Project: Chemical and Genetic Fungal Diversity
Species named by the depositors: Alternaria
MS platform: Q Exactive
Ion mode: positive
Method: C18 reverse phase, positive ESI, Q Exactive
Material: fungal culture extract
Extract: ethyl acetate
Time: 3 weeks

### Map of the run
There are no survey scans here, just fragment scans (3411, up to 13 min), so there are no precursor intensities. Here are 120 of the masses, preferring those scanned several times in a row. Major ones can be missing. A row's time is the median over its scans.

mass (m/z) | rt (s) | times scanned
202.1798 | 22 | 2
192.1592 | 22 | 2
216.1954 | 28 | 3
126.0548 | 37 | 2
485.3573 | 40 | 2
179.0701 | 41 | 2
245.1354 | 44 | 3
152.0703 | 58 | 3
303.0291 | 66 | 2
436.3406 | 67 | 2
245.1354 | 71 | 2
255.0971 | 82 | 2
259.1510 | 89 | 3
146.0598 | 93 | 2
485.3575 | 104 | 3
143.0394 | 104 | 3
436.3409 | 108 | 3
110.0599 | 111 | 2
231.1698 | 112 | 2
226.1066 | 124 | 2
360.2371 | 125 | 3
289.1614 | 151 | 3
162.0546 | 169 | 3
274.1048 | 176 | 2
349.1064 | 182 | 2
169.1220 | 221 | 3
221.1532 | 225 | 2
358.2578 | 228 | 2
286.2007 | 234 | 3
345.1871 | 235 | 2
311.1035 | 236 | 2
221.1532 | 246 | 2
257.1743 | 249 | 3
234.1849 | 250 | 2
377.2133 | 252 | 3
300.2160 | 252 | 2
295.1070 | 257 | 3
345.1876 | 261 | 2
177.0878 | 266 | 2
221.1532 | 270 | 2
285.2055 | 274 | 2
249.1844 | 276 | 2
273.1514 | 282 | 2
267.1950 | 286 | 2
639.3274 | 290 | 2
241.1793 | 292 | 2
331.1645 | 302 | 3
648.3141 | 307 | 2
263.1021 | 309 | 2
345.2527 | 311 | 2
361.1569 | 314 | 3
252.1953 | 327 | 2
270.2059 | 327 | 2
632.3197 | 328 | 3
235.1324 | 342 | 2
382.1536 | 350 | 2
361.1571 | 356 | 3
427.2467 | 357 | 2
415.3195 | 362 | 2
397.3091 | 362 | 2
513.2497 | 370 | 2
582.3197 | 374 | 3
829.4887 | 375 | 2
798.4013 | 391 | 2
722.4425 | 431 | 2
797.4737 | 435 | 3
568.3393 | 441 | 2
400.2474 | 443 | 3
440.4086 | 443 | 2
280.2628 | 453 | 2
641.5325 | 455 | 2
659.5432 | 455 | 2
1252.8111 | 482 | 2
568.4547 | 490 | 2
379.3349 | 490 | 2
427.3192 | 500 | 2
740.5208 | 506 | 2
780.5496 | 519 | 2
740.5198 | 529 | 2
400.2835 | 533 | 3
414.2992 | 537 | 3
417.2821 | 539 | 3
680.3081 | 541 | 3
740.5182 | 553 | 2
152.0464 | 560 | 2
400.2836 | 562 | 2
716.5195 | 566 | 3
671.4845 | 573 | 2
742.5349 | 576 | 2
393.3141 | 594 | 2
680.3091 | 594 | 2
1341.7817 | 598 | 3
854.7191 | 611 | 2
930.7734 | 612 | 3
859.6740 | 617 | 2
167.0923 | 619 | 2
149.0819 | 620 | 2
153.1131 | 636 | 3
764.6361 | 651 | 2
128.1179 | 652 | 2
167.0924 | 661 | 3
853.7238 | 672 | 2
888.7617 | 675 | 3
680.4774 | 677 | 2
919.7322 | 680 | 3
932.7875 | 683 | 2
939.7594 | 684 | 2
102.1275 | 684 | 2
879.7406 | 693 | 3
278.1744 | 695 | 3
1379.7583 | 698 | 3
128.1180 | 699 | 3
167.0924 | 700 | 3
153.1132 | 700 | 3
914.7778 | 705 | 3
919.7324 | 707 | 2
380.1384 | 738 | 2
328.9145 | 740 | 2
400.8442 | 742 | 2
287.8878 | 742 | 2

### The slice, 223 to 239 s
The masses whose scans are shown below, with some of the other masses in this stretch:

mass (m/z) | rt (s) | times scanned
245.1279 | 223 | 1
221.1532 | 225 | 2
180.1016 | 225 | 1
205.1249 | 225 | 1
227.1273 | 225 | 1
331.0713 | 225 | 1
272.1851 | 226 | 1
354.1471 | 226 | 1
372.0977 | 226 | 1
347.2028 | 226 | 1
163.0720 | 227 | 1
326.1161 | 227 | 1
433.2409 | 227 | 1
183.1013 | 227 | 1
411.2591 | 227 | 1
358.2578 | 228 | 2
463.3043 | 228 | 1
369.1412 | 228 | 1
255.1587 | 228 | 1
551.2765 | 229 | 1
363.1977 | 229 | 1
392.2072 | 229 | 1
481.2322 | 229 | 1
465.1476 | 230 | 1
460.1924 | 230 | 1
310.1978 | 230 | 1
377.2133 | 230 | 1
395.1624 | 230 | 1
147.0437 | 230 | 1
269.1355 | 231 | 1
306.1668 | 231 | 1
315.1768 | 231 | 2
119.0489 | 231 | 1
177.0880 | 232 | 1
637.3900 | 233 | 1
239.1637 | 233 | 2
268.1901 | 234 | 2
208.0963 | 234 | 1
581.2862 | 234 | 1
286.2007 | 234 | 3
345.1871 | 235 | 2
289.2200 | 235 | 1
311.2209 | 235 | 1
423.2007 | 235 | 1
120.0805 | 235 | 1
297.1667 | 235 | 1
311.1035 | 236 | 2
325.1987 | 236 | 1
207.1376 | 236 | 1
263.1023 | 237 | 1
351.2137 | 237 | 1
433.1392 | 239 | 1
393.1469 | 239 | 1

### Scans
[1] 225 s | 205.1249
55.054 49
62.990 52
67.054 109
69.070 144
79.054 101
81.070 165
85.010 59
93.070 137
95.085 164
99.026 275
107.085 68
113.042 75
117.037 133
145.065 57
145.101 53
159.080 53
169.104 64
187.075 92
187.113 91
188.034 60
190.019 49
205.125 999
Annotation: Losses from the precursor: 2 H2O to 169.104. Tentative formulas, best first: C10H21O2S+, score 0.76. If right, neutral C10H20O2S, [M+H]+. Under C10H21O2S+: assigned ions: 169.104 C10H17S+, 117.037 C5H9OS+, 107.085 C8H11+, 99.026 C5H7S+, 95.085 C7H11+, 93.070 C7H9+, 85.010 C4H5S+, 81.070 C6H9+, 79.054 C6H7+, 69.070 C5H9+, 67.054 C5H7+, 62.990 CH3OS+, 55.054 C4H7+.

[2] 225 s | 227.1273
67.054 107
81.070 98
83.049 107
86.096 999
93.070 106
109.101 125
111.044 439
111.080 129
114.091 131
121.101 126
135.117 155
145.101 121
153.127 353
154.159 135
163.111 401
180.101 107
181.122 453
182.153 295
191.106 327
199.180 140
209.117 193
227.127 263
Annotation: Losses from the precursor: 2 H2O to 191.106, CH2O2 to 181.122, CH2O2 + H2O to 163.111, C2H2O3 to 153.127. Fragments with one fitting formula: 163.111 C11H15O+, 153.127 C10H17O+, 135.117 C10H15+, 121.101 C9H13+, 111.080 C7H11O+, 111.044 C6H7O2+, 109.101 C8H13+, 93.070 C7H9+, 86.096 C5H12N+, 83.049 C5H7O+, 81.070 C6H9+, 67.054 C5H7+. Possible markers: 86.096 (leucine or isoleucine immonium).

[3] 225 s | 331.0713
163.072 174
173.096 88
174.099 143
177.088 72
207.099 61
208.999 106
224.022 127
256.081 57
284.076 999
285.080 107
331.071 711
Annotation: Best ion formula, uncertain: C14H16N2NaO4S+. Another ion of the same compound would help confirm this.
Assigned peaks:
- 331.071: C14H16N2NaO4S+ (precursor)
- 284.076: C13H13N2NaO4+•
- 224.022: C7H9N2NaO3S+•
- 208.999: C6H6N2NaO3S+
- 173.096: C12H13O+
- 163.072: C8H12NaO2+

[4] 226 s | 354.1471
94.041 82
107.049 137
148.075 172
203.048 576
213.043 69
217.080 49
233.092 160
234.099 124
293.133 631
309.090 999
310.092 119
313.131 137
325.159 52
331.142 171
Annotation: Losses from the precursor: C2H7N to 309.090. Fragments with one fitting formula: 107.049 C7H7O+. Tentative formulas, best first: C24H20NO2+, score 0.21.

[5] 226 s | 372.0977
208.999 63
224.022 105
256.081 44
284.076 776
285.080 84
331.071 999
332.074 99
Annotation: Tentative formulas, best first: C16H17F3N3O2S+, score 0.87; C16H19N3NaO4S+, score 0.11. If right, neutral C16H16F3N3O2S, [M+H]+. Under C16H17F3N3O2S+: fragment formulas: 331.071 C14H14F3N2O2S+, 208.999 C6H4F3N2OS+.

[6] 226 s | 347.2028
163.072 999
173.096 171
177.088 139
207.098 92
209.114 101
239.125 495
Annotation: Tentatively COCNc1nc(N(COC)COC)nc(N(COC)COC)n1 (C13H26N6O5, [M+H]+). Class: Triazines.
Assigned peaks:
- 177.088: C7H9N6+
- 163.072: C6H7N6+
Structure candidates for C13H26N6O5 [M+H]+, most likely first:
- COCNc1nc(N(COC)COC)nc(N(COC)COC)n1, p=0.69
- other, p=0.31

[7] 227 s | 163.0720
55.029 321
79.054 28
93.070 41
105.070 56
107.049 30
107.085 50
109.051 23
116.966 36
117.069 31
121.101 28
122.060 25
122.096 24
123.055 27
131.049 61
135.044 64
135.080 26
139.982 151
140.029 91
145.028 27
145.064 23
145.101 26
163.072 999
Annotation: Fragments with one fitting formula: 123.055 C6H7N2O+, 122.060 C7H8NO+, 109.051 C4H5N4+, 107.085 C8H11+, 107.049 C7H7O+, 93.070 C7H9+, 79.054 C6H7+, 55.029 C2H3N2+.

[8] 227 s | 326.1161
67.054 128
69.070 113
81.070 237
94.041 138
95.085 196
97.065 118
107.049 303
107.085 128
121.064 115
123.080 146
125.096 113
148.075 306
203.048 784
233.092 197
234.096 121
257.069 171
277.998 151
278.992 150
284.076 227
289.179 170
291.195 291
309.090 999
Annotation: C14H20N3O4S+; most likely C14H19N3O4S as [M+H]+. No structure assigned.
Assigned peaks:
- 309.090: C14H17N2O4S+ (loss of NH3)
- 233.092: C12H13N2O3+ (loss of C2H7NOS)
- 203.048: C7H11N2O3S+
- 148.075: C9H10NO+
- 125.096: C8H13O+
- 123.080: C8H11O+
- 121.064: C8H9O+
- 107.085: C8H11+
- 107.049: C7H7O+
- 97.065: C6H9O+
- 95.085: C7H11+
- 94.041: C6H6O+•
- 81.070: C6H9+
- 69.070: C5H9+
- 67.054: C5H7+

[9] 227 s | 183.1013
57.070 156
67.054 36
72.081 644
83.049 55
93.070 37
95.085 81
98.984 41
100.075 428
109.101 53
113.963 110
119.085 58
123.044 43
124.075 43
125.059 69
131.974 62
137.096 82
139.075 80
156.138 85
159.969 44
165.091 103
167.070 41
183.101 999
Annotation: The ion is C10H15O3+.

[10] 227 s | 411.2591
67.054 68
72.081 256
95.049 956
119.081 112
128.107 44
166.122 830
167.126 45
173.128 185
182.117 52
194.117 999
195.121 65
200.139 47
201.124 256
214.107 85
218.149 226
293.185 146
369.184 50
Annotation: C20H35N4O5+; most likely C20H34N4O5 as [M+H]+. No structure assigned. Class: Carboxylic acids and derivatives.
Assigned peaks:
- 293.185: C16H25N2O3+
- 218.149: C9H20N3O3+
- 214.107: C10H16NO4+
- 200.139: C9H18N3O2+
- 194.117: C11H16NO2+
- 182.117: C10H16NO2+
- 173.128: C8H17N2O2+
- 166.122: C10H16NO+
- 128.107: C7H14NO+
- 119.081: C4H11N2O2+
- 95.049: C6H7O+
- 72.081: C4H10N+
- 67.054: C5H7+

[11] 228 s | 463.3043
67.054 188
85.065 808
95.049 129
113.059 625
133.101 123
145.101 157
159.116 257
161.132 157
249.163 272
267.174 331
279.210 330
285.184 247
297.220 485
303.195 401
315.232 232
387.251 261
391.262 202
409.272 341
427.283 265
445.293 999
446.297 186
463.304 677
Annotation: The ion is C27H43O6+. Class: Steroids and steroid derivatives.
Assigned peaks:
- 463.304: C27H43O6+ (precursor)
- 445.293: C27H41O5+ (loss of H2O)
- 427.283: C27H39O4+ (loss of 2 H2O)
- 409.272: C27H37O3+ (loss of 3 H2O)
- 391.262: C27H35O2+
- 387.251: C24H35O4+ (loss of C3H8O2)
- 315.232: C21H31O2+
- 303.195: C19H27O3+
- 297.220: C21H29O+
- 285.184: C19H25O2+
- 249.163: C19H21+
- 161.132: C12H17+
- 159.116: C12H15+
- 145.101: C11H13+
- 133.101: C10H13+
- 113.059: C6H9O2+
- 95.049: C6H7O+
- 85.065: C5H9O+
- 67.054: C5H7+

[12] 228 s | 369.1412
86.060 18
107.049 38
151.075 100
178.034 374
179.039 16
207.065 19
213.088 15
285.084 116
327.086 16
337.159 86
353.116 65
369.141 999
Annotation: Best ion formula, uncertain: C18H22N2NaO5+.
Assigned peaks:
- 369.141: C18H22N2NaO5+ (precursor)
- 285.084: C13H14N2NaO4+ (loss of C5H8O)
- 213.088: C12H14NaO2+
- 207.065: C11H11O4+
- 178.034: C6H7N2NaO3+•
- 151.075: C9H11O2+
- 107.049: C7H7O+
- 86.060: C4H8NO+

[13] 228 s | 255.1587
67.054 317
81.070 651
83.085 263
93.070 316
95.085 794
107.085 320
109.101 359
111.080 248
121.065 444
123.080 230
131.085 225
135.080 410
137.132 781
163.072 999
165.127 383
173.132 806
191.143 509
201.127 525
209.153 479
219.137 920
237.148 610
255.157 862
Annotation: The ion is C14H23O4+.
Assigned peaks:
- 255.157: C14H23O4+ (precursor)
- 237.148: C14H21O3+ (loss of H2O)
- 219.137: C14H19O2+ (loss of 2 H2O)
- 209.153: C13H21O2+ (loss of CH2O2)
- 201.127: C14H17O+ (loss of 3 H2O)
- 191.143: C13H19O+ (loss of CH2O2 + H2O)
- 173.132: C13H17+
- 165.127: C11H17O+ (loss of C3H6O3)
- 137.132: C10H17+
- 135.080: C9H11O+
- 131.085: C10H11+
- 123.080: C8H11O+
- 121.065: C8H9O+
- 111.080: C7H11O+
- 109.101: C8H13+
- 107.085: C8H11+
- 95.085: C7H11+
- 93.070: C7H9+
- 83.085: C6H11+
- 81.070: C6H9+
- 67.054: C5H7+

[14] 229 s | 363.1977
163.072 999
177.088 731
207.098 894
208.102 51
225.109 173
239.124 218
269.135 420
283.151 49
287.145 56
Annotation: C13H27N6O6+; most likely C13H26N6O6 as [M+H]+. No structure assigned. Class: Organonitrogen compounds.
Assigned peaks:
- 287.145: C10H19N6O4+ (loss of C3H8O2)
- 283.151: C11H19N6O3+
- 269.135: C10H17N6O3+
- 177.088: C7H9N6+
- 163.072: C6H7N6+
Structure candidates for C13H26N6O6 [M+H]+, most likely first:
- COCN(CO)c1nc(N(CO)COC)nc(N(COC)COC)n1, p=0.46
- COCN(COC)c1nc(N(CO)CO)nc(N(COC)COC)n1, p=0.23
- other, p=0.31

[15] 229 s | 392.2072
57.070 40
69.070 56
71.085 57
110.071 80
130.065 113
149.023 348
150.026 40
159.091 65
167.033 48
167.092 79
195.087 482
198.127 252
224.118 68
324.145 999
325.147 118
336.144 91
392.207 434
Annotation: Putatively Roquefortine D (C22H25N5O2, [M+H]+): C=CC(C)(C)C12CC3C(=O)NC(Cc4cnc[nH]4)C(=O)N3C1Nc1ccccc12. Belongs to Indoles and derivatives.
Assigned peaks:
- 392.207: C22H26N5O2+ (precursor)
- 336.144: C18H18N5O2+ (loss of C4H8)
- 324.145: C17H18N5O2+ (loss of C5H8)
- 224.118: C14H14N3+
- 198.127: C14H16N+
- 195.087: C8H11N4O2+
- 167.092: C7H11N4O+
- 159.091: C10H11N2+
- 130.065: C9H8N+
- 110.071: C5H8N3+ histidine immonium
- 69.070: C5H9+

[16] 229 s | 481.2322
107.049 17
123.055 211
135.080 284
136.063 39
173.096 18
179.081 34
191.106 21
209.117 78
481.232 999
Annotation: The ion is C27H33N2O6+. Class: Benzene and substituted derivatives.
Assigned peaks:
- 481.232: C27H33N2O6+ (precursor)
- 209.117: C12H17O3+
- 191.106: C12H15O2+
- 179.081: C9H11N2O2+
- 173.096: C12H13O+
- 136.063: C7H8N2O+•
- 135.080: C9H11O+
- 123.055: C6H7N2O+
- 107.049: C7H7O+

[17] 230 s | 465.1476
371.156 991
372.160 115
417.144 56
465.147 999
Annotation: [M+Na]+ of C20H30N2O5S2; a weak lead is Bilain B, CSC1C(=O)N(C)C(Cc2ccc(OCC(O)C(C)(C)O)cc2)(SC)C(=O)N1C or something close to it. Class: Carboxylic acids and derivatives.
Assigned peaks:
- 465.147: C20H30N2NaO5S2+ (precursor)
- 417.144: C19H26N2NaO5S+ (loss of CH4S)
- 371.156: C18H24N2NaO5+ (loss of C2H6S2)
Structure candidates for C20H30N2O5S2 [M+Na]+, most likely first:
- Bilain B, CSC1C(=O)N(C)C(Cc2ccc(OCC(O)C(C)(C)O)cc2)(SC)C(=O)N1C, p=0.24
- other, p=0.76

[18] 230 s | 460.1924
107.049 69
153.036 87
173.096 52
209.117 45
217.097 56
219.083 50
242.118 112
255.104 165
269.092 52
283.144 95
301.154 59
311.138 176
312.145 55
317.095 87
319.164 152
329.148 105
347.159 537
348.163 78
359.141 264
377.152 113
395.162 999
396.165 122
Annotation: Comes out with scan 17, and together they fit one molecule, C20H30N2O5S2, as [M+Na]+ there and [M+NH4]+ here. The ion is then C20H34N3O5S2+.
Assigned peaks:
- 395.162: C19H27N2O5S+
- 377.152: C19H25N2O4S+
- 359.141: C19H23N2O3S+
- 347.159: C19H27N2S2+
- 319.164: C17H23N2O4+
- 312.145: C16H26NOS2+
- 301.154: C17H21N2O3+
- 283.144: C17H19N2O2+
- 255.104: C13H19O3S+
- 242.118: C15H16NO2+
- 219.083: C13H15OS+
- 217.097: C12H13N2O2+
- 209.117: C12H17O3+
- 173.096: C12H13O+
- 153.036: C8H9OS+
- 107.049: C7H7O+

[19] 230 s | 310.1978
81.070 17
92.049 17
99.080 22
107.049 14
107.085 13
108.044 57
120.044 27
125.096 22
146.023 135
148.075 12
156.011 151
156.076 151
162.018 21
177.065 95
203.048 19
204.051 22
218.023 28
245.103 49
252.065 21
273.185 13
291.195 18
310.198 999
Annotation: The ion is C15H29NNaO4+. Another ion of the same compound would help confirm this.

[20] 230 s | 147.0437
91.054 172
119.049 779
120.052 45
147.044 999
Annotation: The ion is C9H7O2+.
Assigned peaks:
- 147.044: C9H7O2+ (precursor)
- 119.049: C8H7O+ (loss of CO)
- 91.054: C7H7+ (loss of C2O2)

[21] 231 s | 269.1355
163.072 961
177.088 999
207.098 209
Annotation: Best ion formula, uncertain: C12H22NaO5+. Another ion of the same compound would help confirm this.
Assigned peaks:
- 207.098: C10H16NaO3+ (loss of C2H6O2)
- 177.088: C9H14NaO2+ (loss of C3H8O3)
- 163.072: C8H12NaO2+

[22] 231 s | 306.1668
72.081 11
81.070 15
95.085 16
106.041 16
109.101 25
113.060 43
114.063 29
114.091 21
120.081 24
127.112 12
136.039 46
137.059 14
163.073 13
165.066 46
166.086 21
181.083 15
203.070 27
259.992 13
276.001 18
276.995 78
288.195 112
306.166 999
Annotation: Best ion formula, uncertain: C15H25NNaO4+. This scan alone may not settle the call.

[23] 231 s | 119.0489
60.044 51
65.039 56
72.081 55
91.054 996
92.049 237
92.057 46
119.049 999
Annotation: The ion is C8H7O+. Possibly formed in the source.
Assigned peaks:
- 119.049: C8H7O+ (precursor)
- 91.054: C7H7+ (loss of CO)
- 65.039: C5H5+ (loss of C3H2O)

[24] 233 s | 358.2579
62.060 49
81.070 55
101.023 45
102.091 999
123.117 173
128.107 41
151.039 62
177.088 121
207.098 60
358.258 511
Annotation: Best ion formula, uncertain: C19H36NO5+.
Assigned peaks:
- 358.258: C19H36NO5+ (precursor)
- 151.039: C8H7O3+
- 128.107: C7H14NO+
- 123.117: C9H15+
- 102.091: C5H12NO+
- 101.023: C4H5O3+
- 81.070: C6H9+
- 62.060: C2H8NO+
Structure candidates for C19H35NO5 [M+H]+, most likely first:
- CCCCOC(=O)CCC(=O)OC1CC(C)(C)N(CCO)C(C)(C)C1 (in silico), p=0.12
- other, p=0.88

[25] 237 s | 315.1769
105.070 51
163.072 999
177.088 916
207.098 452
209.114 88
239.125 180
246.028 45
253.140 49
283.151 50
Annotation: Best ion formula, uncertain: C12H23N6O4+. Another ion of the same compound would help confirm this.

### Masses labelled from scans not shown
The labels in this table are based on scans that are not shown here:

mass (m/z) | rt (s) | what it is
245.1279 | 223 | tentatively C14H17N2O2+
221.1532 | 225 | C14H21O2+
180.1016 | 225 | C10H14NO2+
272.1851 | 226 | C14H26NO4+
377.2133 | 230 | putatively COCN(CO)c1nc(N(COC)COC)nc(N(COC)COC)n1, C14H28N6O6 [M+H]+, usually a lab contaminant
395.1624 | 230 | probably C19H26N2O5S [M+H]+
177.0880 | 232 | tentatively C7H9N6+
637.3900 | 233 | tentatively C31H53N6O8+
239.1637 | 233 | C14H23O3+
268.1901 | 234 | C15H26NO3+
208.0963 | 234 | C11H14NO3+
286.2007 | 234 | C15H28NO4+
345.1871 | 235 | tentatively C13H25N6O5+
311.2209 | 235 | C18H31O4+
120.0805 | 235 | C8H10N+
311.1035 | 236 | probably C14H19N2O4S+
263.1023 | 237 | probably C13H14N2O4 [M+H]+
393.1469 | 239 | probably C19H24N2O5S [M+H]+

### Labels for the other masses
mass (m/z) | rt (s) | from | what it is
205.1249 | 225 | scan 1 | unassigned
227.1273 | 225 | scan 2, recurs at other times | unassigned (perhaps background, or a peak's tail)
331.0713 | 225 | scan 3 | tentatively C14H16N2NaO4S+
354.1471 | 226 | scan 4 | unassigned
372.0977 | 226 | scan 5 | unassigned
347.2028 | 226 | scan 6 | tentatively COCNc1nc(N(COC)COC)nc(N(COC)COC)n1, C13H26N6O5 [M+H]+, usually a lab contaminant
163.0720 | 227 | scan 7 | unassigned
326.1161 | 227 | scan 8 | probably C14H19N3O4S [M+H]+
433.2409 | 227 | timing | probably [M+Na]+ of the molecule that gives 411.2591 (C20H34N4O5)
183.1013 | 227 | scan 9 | probably C10H15O3+
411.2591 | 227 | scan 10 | probably C20H34N4O5 [M+H]+
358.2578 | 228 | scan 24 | tentatively C19H36NO5+
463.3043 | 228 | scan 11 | C27H43O6+
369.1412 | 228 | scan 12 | tentatively C18H22N2NaO5+
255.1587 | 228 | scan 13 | C14H23O4+
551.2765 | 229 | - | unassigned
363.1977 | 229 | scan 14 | probably C13H26N6O6 [M+H]+
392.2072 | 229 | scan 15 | putatively Roquefortine D, C22H25N5O2 [M+H]+
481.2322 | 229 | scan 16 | C27H33N2O6+
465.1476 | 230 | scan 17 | tentatively Bilain B or an isomer, C20H30N2O5S2 [M+Na]+
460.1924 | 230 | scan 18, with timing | probably [M+NH4]+ of the molecule that gives 465.1476 (tentatively Bilain B or an isomer)
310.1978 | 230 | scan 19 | probably C15H29NNaO4+
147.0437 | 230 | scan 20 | C9H7O2+
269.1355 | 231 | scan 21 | tentatively C12H22NaO5+
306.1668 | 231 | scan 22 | tentatively C15H25NNaO4+
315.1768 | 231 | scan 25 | tentatively C12H23N6O4+
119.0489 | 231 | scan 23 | C8H7O+
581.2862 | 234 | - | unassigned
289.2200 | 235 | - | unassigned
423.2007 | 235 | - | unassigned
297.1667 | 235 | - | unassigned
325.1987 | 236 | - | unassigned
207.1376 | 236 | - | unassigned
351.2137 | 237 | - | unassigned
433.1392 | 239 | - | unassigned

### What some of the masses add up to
- At 227 s, 2 masses probably come from one molecule, C20H34N4O5: 411.2591 [M+H]+ and 433.2409 [M+Na]+.
- At 230 s, 2 masses probably come from one molecule, tentatively Bilain B or an isomer (C20H30N2O5S2): 465.1476 [M+Na]+ and 460.1924 [M+NH4]+.